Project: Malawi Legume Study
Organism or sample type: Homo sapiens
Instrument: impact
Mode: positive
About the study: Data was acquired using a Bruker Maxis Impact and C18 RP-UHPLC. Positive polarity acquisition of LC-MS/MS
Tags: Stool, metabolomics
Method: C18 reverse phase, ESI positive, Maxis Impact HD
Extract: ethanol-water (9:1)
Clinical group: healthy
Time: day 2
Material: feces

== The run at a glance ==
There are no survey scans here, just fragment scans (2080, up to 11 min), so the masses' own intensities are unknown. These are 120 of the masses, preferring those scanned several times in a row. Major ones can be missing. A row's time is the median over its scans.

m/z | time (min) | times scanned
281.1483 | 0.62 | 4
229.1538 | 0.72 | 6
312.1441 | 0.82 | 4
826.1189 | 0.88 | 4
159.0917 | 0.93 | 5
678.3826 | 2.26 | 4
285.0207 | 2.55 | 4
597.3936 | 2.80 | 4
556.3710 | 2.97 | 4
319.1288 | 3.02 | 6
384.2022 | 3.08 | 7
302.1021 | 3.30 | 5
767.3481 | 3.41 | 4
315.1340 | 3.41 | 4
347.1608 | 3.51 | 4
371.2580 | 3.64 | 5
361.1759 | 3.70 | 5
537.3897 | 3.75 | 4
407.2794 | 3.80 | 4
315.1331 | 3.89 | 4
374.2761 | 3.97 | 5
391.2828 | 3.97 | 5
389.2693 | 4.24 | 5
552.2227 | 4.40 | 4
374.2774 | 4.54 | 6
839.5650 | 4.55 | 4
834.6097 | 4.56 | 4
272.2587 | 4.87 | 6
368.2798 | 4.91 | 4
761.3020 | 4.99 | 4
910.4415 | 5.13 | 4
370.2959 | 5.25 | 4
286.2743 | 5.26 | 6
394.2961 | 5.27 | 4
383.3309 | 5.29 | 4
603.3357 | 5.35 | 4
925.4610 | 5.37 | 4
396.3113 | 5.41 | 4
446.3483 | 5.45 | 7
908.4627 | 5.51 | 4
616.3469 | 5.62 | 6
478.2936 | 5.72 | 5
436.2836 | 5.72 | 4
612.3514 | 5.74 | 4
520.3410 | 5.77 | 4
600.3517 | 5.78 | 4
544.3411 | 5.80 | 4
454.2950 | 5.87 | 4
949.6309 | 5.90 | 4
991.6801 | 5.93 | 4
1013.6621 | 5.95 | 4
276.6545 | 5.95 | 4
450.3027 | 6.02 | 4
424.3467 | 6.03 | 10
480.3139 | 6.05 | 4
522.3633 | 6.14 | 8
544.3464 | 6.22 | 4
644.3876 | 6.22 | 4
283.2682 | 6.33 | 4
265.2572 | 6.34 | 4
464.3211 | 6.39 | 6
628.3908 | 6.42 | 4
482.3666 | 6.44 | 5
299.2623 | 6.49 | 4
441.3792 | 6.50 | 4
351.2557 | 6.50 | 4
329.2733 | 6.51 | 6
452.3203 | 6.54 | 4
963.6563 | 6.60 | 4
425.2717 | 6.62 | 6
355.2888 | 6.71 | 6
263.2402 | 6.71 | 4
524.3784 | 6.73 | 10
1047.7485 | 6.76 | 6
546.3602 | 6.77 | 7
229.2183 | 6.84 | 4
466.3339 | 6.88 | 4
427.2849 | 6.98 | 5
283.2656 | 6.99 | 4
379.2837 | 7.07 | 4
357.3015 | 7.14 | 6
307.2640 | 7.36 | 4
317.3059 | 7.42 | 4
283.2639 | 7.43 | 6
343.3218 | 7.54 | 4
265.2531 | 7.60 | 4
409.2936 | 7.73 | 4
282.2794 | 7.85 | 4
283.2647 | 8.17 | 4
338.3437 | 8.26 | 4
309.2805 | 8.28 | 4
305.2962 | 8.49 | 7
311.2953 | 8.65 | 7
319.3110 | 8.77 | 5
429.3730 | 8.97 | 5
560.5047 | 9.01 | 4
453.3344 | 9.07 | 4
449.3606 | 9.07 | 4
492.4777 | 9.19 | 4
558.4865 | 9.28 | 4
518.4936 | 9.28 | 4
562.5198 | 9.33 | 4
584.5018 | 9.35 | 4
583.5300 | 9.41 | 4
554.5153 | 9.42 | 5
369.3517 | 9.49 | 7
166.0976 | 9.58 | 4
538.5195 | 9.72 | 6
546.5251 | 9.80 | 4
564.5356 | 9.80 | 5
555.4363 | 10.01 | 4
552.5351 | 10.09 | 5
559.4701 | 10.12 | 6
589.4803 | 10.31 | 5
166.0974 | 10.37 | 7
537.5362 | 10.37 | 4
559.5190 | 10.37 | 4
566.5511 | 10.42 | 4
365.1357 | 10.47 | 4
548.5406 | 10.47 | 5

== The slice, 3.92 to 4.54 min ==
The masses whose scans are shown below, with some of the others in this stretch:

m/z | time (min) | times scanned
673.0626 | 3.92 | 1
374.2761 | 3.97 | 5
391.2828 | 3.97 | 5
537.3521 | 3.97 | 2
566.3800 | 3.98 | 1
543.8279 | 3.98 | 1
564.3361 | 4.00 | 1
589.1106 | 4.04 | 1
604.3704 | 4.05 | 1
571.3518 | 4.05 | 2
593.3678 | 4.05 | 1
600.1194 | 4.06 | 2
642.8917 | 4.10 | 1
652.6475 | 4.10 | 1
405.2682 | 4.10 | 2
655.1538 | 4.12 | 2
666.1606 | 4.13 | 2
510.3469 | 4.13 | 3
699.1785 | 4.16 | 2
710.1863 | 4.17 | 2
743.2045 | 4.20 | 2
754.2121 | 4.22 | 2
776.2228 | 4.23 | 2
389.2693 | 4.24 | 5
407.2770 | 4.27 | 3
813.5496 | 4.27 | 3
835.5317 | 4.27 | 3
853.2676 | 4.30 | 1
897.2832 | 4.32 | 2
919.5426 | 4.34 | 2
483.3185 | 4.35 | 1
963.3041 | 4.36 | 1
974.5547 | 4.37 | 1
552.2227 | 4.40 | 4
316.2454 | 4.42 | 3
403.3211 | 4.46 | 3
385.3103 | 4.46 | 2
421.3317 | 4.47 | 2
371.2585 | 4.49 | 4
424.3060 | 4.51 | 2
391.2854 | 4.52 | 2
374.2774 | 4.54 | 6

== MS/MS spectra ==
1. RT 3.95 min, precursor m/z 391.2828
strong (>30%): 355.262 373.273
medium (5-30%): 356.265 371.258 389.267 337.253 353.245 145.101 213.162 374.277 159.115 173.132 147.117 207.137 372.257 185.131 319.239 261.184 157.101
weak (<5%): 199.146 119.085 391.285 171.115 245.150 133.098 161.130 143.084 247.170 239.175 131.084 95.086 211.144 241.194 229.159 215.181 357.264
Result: The ion is C24H39O4+. Estimated probability 1.00. Class: Steroids and steroid derivatives.
Annotated peaks:
- 119.085: C9H11+
- 145.101: C11H13+
- 147.117: C11H15+
- 157.101: C12H13+
- 171.115: C13H15+
- 173.132: C13H17+
- 185.131: C14H17+
- 199.146: C15H19+
- 207.137: C13H19O2+
- 213.162: C16H21+
- 261.184: C17H25O2+
- 319.239: C24H31+
- 337.253: C24H33O+ loss of 3 H2O
- 355.262: C24H35O2+ loss of 2 H2O
- 373.273: C24H37O3+ loss of H2O
- 391.285: C24H39O4+ precursor

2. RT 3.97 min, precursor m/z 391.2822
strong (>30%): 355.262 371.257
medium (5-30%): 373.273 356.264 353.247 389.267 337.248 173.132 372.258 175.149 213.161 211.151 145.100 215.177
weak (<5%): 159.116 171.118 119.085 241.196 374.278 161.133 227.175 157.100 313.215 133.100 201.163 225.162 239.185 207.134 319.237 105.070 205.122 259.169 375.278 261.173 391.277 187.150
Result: The ion is C24H39O4+. Estimated probability 1.00. Class: Steroids and steroid derivatives.
Annotated peaks:
- 119.085: C9H11+
- 145.100: C11H13+
- 159.116: C12H15+
- 171.118: C13H15+
- 173.132: C13H17+
- 175.149: C13H19+
- 241.196: C18H25+
- 355.262: C24H35O2+ loss of 2 H2O
- 373.273: C24H37O3+ loss of H2O

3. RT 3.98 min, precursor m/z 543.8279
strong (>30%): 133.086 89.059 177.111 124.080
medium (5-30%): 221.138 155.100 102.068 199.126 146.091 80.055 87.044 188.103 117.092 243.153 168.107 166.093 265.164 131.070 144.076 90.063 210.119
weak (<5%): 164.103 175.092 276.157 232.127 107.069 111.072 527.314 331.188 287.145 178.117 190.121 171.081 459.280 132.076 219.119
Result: Low-mass fragments fit 117.092 C6H13O2+, 89.059 C4H9O2+, 87.044 C4H7O2+.

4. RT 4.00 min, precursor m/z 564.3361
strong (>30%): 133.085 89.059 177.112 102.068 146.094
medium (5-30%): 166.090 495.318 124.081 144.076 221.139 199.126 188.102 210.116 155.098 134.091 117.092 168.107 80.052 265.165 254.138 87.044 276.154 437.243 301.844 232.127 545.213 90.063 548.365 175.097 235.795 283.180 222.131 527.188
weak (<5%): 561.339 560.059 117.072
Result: Low-mass fragments fit 89.059 C4H9O2+, 87.044 C4H7O2+.

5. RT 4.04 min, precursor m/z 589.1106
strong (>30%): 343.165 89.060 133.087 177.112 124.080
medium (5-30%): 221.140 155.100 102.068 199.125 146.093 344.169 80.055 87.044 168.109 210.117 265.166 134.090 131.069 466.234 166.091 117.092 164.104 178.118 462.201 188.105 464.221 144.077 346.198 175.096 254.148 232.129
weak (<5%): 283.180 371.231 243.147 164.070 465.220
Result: Low-mass fragments fit 89.060 C4H9O2+, 87.044 C4H7O2+.

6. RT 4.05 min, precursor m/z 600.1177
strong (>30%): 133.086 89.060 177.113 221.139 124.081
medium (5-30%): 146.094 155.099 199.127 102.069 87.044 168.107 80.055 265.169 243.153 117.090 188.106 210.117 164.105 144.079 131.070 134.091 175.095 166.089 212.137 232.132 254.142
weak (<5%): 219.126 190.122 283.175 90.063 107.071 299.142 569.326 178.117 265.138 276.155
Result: Low-mass fragments fit 89.060 C4H9O2+, 87.044 C4H7O2+.

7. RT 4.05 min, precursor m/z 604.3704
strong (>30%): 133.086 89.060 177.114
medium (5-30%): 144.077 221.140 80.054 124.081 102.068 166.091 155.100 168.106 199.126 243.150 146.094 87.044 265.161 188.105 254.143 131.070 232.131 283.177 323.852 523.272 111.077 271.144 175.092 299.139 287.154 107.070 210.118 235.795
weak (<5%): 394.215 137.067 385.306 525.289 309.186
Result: Best ion formula, uncertain: C30H54NO11+. A better scan would help confirm this. Estimated probability 0.78.
Annotated peaks:
- 87.044: C4H7O2+
- 89.060: C4H9O2+
- 107.070: C4H11O3+
- 131.070: C6H11O3+
- 133.086: C6H13O3+
- 221.140: C10H21O5+
- 265.161: C19H21O+
- 309.186: C21H25O2+

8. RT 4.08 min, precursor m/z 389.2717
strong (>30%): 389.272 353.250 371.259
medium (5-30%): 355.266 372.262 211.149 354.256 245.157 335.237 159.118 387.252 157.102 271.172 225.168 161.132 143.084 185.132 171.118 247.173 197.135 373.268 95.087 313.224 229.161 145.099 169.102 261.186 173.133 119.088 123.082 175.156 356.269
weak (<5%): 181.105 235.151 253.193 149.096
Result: The ion is C24H37O4+. Estimated probability 1.00. Class: Steroids and steroid derivatives.
Annotated peaks:
- 123.082: C8H11O+
- 143.084: C11H11+
- 149.096: C10H13O+
- 157.102: C12H13+
- 159.118: C12H15+
- 161.132: C12H17+
- 169.102: C13H13+
- 171.118: C13H15+
- 173.133: C13H17+
- 185.132: C14H17+
- 211.149: C16H19+
- 229.161: C16H21O+
- 253.193: C19H25+
- 261.186: C17H25O2+
- 271.172: C18H23O2+
- 335.237: C24H31O+ loss of 3 H2O
- 353.250: C24H33O2+ loss of 2 H2O
- 371.259: C24H35O3+ loss of H2O
- 389.272: C24H37O4+ precursor

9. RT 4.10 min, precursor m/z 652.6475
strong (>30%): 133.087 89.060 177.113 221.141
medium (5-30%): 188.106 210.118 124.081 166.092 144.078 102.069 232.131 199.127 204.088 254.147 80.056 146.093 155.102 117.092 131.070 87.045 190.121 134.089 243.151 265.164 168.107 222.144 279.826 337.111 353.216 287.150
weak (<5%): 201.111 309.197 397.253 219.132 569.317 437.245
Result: Low-mass fragments fit 89.060 C4H9O2+, 87.045 C4H7O2+.

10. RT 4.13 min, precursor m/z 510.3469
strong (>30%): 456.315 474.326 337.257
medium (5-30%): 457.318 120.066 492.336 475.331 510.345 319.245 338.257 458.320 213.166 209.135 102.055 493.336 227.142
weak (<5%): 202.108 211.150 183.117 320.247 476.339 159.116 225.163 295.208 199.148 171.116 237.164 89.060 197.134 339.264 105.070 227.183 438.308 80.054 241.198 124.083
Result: C28H47NO7, [M+H]+: Thr-CA or an isomer (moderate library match). CC(O)C(NC(=O)CCC(C)C1CCC2C3C(O)CC4CC(O)CCC4(C)C3CC(O)C12C)C(=O)O The spectrum does not separate it from Thr-bMCA (CC(O)C(NC(=O)CCC(C)C1CCC2C3C(O)C(O)C4CC(O)CCC4(C)C3CCC12C)C(=O)O).
Annotated peaks:
- 102.055: C4H8NO2+
- 105.070: C8H9+
- 120.066: C4H10NO3+
- 159.116: C12H15+
- 171.116: C13H15+
- 199.148: C15H19+
- 202.108: C9H16NO4+
- 211.150: C16H19+
- 213.166: C16H21+
- 225.163: C17H21+
- 227.142: C16H19O+
- 237.164: C18H21+
- 241.198: C18H25+
- 319.245: C17H35O5+
- 337.257: C17H37O6+
- 456.315: C28H42NO4+ loss of 3 H2O
- 474.326: C28H44NO5+ loss of 2 H2O
- 510.345: C28H48NO7+ precursor

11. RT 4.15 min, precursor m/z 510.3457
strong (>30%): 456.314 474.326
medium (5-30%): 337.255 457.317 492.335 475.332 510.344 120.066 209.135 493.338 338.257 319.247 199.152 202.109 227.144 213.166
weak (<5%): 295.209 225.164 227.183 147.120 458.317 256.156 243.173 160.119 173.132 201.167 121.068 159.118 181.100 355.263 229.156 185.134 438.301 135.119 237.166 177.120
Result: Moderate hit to Thr-CA, OC1CC2C(C(O)CC3CC(O)CCC32C)C2CCC(C(C)CCC(=O)NC(C(=O)O)C(C)O)C12C; C28H47NO7 as [M+H]+. The formula is firmer than the structure. Alternative with the same formula: Thr-bMCA (CC(O)C(NC(=O)CCC(C)C1CCC2C3C(O)C(O)C4CC(O)CCC4(C)C3CCC12C)C(=O)O).
Annotated peaks:
- 120.066: C4H10NO3+
- 159.118: C12H15+
- 173.132: C13H17+
- 185.134: C14H17+
- 202.109: C9H16NO4+
- 209.135: C16H17+
- 213.166: C16H21+
- 225.164: C17H21+
- 227.144: C16H19O+
- 229.156: C16H21O+
- 243.173: C17H23O+
- 295.209: C14H31O6+
- 319.247: C17H35O5+
- 337.255: C17H37O6+
- 438.301: C28H40NO3+
- 456.314: C28H42NO4+ loss of 3 H2O
- 474.326: C28H44NO5+ loss of 2 H2O
- 510.344: C28H48NO7+ precursor

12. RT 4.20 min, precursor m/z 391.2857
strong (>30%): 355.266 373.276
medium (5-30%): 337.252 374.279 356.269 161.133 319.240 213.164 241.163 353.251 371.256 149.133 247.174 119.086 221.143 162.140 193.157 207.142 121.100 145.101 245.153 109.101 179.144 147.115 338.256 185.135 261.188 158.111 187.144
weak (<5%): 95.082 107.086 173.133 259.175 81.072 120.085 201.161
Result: The ion is C24H39O4+. Estimated probability 1.00. Class: Steroids and steroid derivatives.
Annotated peaks:
- 81.072: C6H9+
- 107.086: C8H11+
- 109.101: C8H13+
- 119.086: C9H11+
- 121.100: C9H13+
- 145.101: C11H13+
- 149.133: C11H17+
- 161.133: C12H17+
- 173.133: C13H17+
- 179.144: C12H19O+
- 193.157: C13H21O+
- 213.164: C16H21+
- 245.153: C16H21O2+
- 261.188: C17H25O2+
- 319.240: C24H31+
- 337.252: C24H33O+ loss of 3 H2O
- 355.266: C24H35O2+ loss of 2 H2O
- 373.276: C24H37O3+ loss of H2O

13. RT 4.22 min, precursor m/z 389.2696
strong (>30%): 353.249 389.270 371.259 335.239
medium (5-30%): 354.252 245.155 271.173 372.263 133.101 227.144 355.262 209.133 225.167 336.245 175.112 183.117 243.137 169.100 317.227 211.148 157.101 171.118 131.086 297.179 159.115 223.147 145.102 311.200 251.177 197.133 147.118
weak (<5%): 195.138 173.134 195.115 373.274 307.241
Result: The ion is C24H37O4+. Estimated probability 1.00. Class: Steroids and steroid derivatives.
Annotated peaks:
- 131.086: C10H11+
- 133.101: C10H13+
- 145.102: C11H13+
- 147.118: C11H15+
- 157.101: C12H13+
- 159.115: C12H15+
- 169.100: C13H13+
- 171.118: C13H15+
- 173.134: C13H17+
- 175.112: C12H15O+
- 183.117: C14H15+
- 195.115: C15H15+
- 195.138: C12H19O2+
- 197.133: C15H17+
- 209.133: C16H17+
- 211.148: C16H19+
- 227.144: C16H19O+
- 243.137: C16H19O2+
- 245.155: C16H21O2+
- 307.241: C23H31+
- 311.200: C21H27O2+
- 317.227: C24H29+
- 335.239: C24H31O+ loss of 3 H2O
- 353.249: C24H33O2+ loss of 2 H2O
- 371.259: C24H35O3+ loss of H2O
- 389.270: C24H37O4+ precursor

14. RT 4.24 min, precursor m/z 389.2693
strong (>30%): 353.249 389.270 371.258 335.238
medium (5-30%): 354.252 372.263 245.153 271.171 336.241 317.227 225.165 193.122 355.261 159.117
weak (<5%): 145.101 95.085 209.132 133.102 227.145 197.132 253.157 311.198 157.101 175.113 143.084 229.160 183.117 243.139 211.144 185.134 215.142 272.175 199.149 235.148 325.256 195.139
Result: The ion is C24H37O4+. Estimated probability 1.00. Class: Steroids and steroid derivatives.
Annotated peaks:
- 95.085: C7H11+
- 133.102: C10H13+
- 145.101: C11H13+
- 159.117: C12H15+
- 193.122: C12H17O2+
- 209.132: C16H17+
- 225.165: C17H21+
- 227.145: C16H19O+
- 245.153: C16H21O2+
- 271.171: C18H23O2+
- 317.227: C24H29+
- 335.238: C24H31O+ loss of 3 H2O
- 353.249: C24H33O2+ loss of 2 H2O
- 371.258: C24H35O3+ loss of H2O
- 389.270: C24H37O4+ precursor

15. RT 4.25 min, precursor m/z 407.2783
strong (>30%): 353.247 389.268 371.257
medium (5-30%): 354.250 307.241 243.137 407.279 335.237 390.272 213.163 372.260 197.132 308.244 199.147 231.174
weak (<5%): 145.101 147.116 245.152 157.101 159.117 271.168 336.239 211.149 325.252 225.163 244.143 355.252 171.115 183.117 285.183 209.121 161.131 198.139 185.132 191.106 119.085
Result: Level 3: C24H38O5 | [M+H]+ | 3-alpha-7-beta-12-keto or isomer | CC(CCC(=O)O)C1CCC2C3C(O)CC4CC(O)CCC4(C)C3CC(=O)C12C. Compound class: Steroids and steroid derivatives.
Annotated peaks:
- 119.085: C9H11+
- 145.101: C11H13+
- 147.116: C11H15+
- 157.101: C12H13+
- 159.117: C12H15+
- 161.131: C12H17+
- 171.115: C13H15+
- 183.117: C14H15+
- 185.132: C14H17+
- 191.106: C12H15O2+
- 197.132: C15H17+
- 199.147: C15H19+
- 211.149: C16H19+
- 213.163: C16H21+
- 231.174: C16H23O+
- 245.152: C16H21O2+
- 307.241: C23H31+
- 325.252: C23H33O+
- 335.237: C24H31O+
- 353.247: C24H33O2+ loss of 3 H2O
- 371.257: C24H35O3+ loss of 2 H2O
- 389.268: C24H37O4+ loss of H2O
- 407.279: C24H39O5+ precursor

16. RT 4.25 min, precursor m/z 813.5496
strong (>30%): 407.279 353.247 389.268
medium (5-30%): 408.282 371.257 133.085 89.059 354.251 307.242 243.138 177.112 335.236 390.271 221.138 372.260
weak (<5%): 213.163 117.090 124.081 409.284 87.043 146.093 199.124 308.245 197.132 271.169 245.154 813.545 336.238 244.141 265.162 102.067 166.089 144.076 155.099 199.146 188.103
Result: Comes out with scan 15, and together they fit one molecule, C24H38O5, as [M+H]+ there and [2M+H]+ here. So this ion is probably C48H77O10+.
Annotated peaks:
- 117.090: C6H13O2+
- 213.163: C16H21+
- 243.138: C16H19O2+
- 307.242: C23H31+
- 335.236: C24H31O+
- 353.247: C24H33O2+
- 371.257: C24H35O3+
- 389.268: C24H37O4+
- 407.279: C24H39O5+
- 813.545: C48H77O10+ precursor

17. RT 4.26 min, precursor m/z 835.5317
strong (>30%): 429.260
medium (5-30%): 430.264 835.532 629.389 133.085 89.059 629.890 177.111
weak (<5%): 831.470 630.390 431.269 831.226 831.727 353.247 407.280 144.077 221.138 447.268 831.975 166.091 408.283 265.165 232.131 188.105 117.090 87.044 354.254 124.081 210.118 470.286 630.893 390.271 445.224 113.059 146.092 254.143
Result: Comes out with scan 15, and the two masses fit one molecule, C24H38O5, as [M+H]+ there and [2M+Na]+ here. That would make the ion C48H76NaO10+.

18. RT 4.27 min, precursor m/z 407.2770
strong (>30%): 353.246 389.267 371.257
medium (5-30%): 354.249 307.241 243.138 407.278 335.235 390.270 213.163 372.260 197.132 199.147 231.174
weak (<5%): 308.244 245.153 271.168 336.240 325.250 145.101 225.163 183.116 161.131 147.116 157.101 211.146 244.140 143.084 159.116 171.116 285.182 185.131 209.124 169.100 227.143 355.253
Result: The ion is C24H39O5+. Estimated probability 1.00. Class: Steroids and steroid derivatives.
Annotated peaks:
- 145.101: C11H13+
- 197.132: C15H17+
- 199.147: C15H19+
- 213.163: C16H21+
- 231.174: C16H23O+
- 245.153: C16H21O2+
- 307.241: C23H31+
- 325.250: C23H33O+
- 335.235: C24H31O+
- 353.246: C24H33O2+ loss of 3 H2O
- 371.257: C24H35O3+ loss of 2 H2O
- 389.267: C24H37O4+ loss of H2O
- 407.278: C24H39O5+ precursor

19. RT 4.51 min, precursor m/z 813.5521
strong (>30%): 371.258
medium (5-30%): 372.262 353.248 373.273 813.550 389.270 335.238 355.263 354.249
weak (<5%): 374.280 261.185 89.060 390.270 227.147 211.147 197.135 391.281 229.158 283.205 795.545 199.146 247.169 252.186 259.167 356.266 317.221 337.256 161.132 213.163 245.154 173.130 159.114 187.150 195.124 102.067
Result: This mass peaks at the same time as that of scan 15, and together they fit one molecule, C24H38O5, as [M+H]+ there and [2M+H]+ here. That would make the ion C48H77O10+.
Annotated peaks:
- 335.238: C24H31O+
- 353.248: C24H33O2+
- 355.263: C24H35O2+
- 371.258: C24H35O3+
- 373.273: C24H37O3+
- 389.270: C24H37O4+
- 813.550: C48H77O10+ precursor

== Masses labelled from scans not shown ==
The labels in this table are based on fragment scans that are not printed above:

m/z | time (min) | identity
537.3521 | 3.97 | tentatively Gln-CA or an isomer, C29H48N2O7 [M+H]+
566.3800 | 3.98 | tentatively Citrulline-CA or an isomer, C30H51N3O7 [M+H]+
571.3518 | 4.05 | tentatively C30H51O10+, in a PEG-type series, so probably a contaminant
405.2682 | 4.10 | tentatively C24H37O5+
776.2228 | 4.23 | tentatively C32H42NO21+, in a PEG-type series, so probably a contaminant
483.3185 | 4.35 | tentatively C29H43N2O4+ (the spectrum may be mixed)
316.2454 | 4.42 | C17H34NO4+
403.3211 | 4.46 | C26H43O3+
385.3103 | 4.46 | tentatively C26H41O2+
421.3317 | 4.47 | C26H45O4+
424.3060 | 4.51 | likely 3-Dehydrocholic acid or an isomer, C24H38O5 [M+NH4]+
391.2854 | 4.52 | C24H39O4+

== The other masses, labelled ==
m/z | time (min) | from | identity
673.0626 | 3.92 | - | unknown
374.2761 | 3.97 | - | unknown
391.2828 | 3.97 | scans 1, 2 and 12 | C24H39O4+
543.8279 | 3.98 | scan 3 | unknown
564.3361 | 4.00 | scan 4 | unknown
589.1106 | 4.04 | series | probably a PEG-type polymer or detergent, one of a series 44.026 Da apart in neutral mass
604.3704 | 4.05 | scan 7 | tentatively C30H54NO11+, in a PEG-type series, so probably a contaminant
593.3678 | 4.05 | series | probably a PEG-type polymer or detergent, one of a series 44.026 Da apart in neutral mass
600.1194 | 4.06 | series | probably a PEG-type polymer or detergent, one of a series 44.026 Da apart in neutral mass
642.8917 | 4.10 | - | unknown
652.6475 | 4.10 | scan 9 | unknown
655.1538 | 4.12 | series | probably a PEG-type polymer or detergent, one of a series 44.026 Da apart in neutral mass
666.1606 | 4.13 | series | probably a PEG-type polymer or detergent, one of a series 44.026 Da apart in neutral mass
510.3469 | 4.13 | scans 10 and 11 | tentatively Thr-CA or an isomer, C28H47NO7 [M+H]+
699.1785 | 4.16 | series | probably a PEG-type polymer or detergent, one of a series 44.026 Da apart in neutral mass
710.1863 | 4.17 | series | probably a PEG-type polymer or detergent, one of a series 44.026 Da apart in neutral mass
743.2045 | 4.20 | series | probably a PEG-type polymer or detergent, one of a series 44.026 Da apart in neutral mass
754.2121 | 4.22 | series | probably a PEG-type polymer or detergent, one of a series 44.026 Da apart in neutral mass
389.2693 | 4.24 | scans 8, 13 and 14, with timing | probably [M+H-H2O]+ of the molecule that gives 407.2770 (tentatively 3-alpha-7-beta-12-keto or an isomer)
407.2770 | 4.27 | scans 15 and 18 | tentatively 3-alpha-7-beta-12-keto or an isomer, C24H38O5 [M+H]+
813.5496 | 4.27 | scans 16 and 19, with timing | probably [2M+H]+ of the molecule that gives 407.2770 (tentatively 3-alpha-7-beta-12-keto or an isomer)
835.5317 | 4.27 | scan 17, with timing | probably [2M+Na]+ of the molecule that gives 407.2770 (tentatively 3-alpha-7-beta-12-keto or an isomer)
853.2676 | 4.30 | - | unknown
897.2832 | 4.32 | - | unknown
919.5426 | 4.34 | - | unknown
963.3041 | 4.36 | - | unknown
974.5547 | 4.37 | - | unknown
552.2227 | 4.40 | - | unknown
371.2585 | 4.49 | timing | probably [M+H-2H2O]+ of the molecule that gives 424.3060 (likely 3-Dehydrocholic acid or an isomer)
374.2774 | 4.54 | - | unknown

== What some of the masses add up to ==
- At 4.27 min, 4 masses probably come from one molecule, tentatively 3-alpha-7-beta-12-keto or an isomer (C24H38O5): 407.2770 [M+H]+, 389.2693 [M+H-H2O]+, 813.5496 [2M+H]+ and 835.5317 [2M+Na]+.
- At 4.51 min, 2 masses probably come from one molecule, likely 3-Dehydrocholic acid or an isomer (C24H38O5): 424.3060 [M+NH4]+ and 371.2585 [M+H-2H2O]+.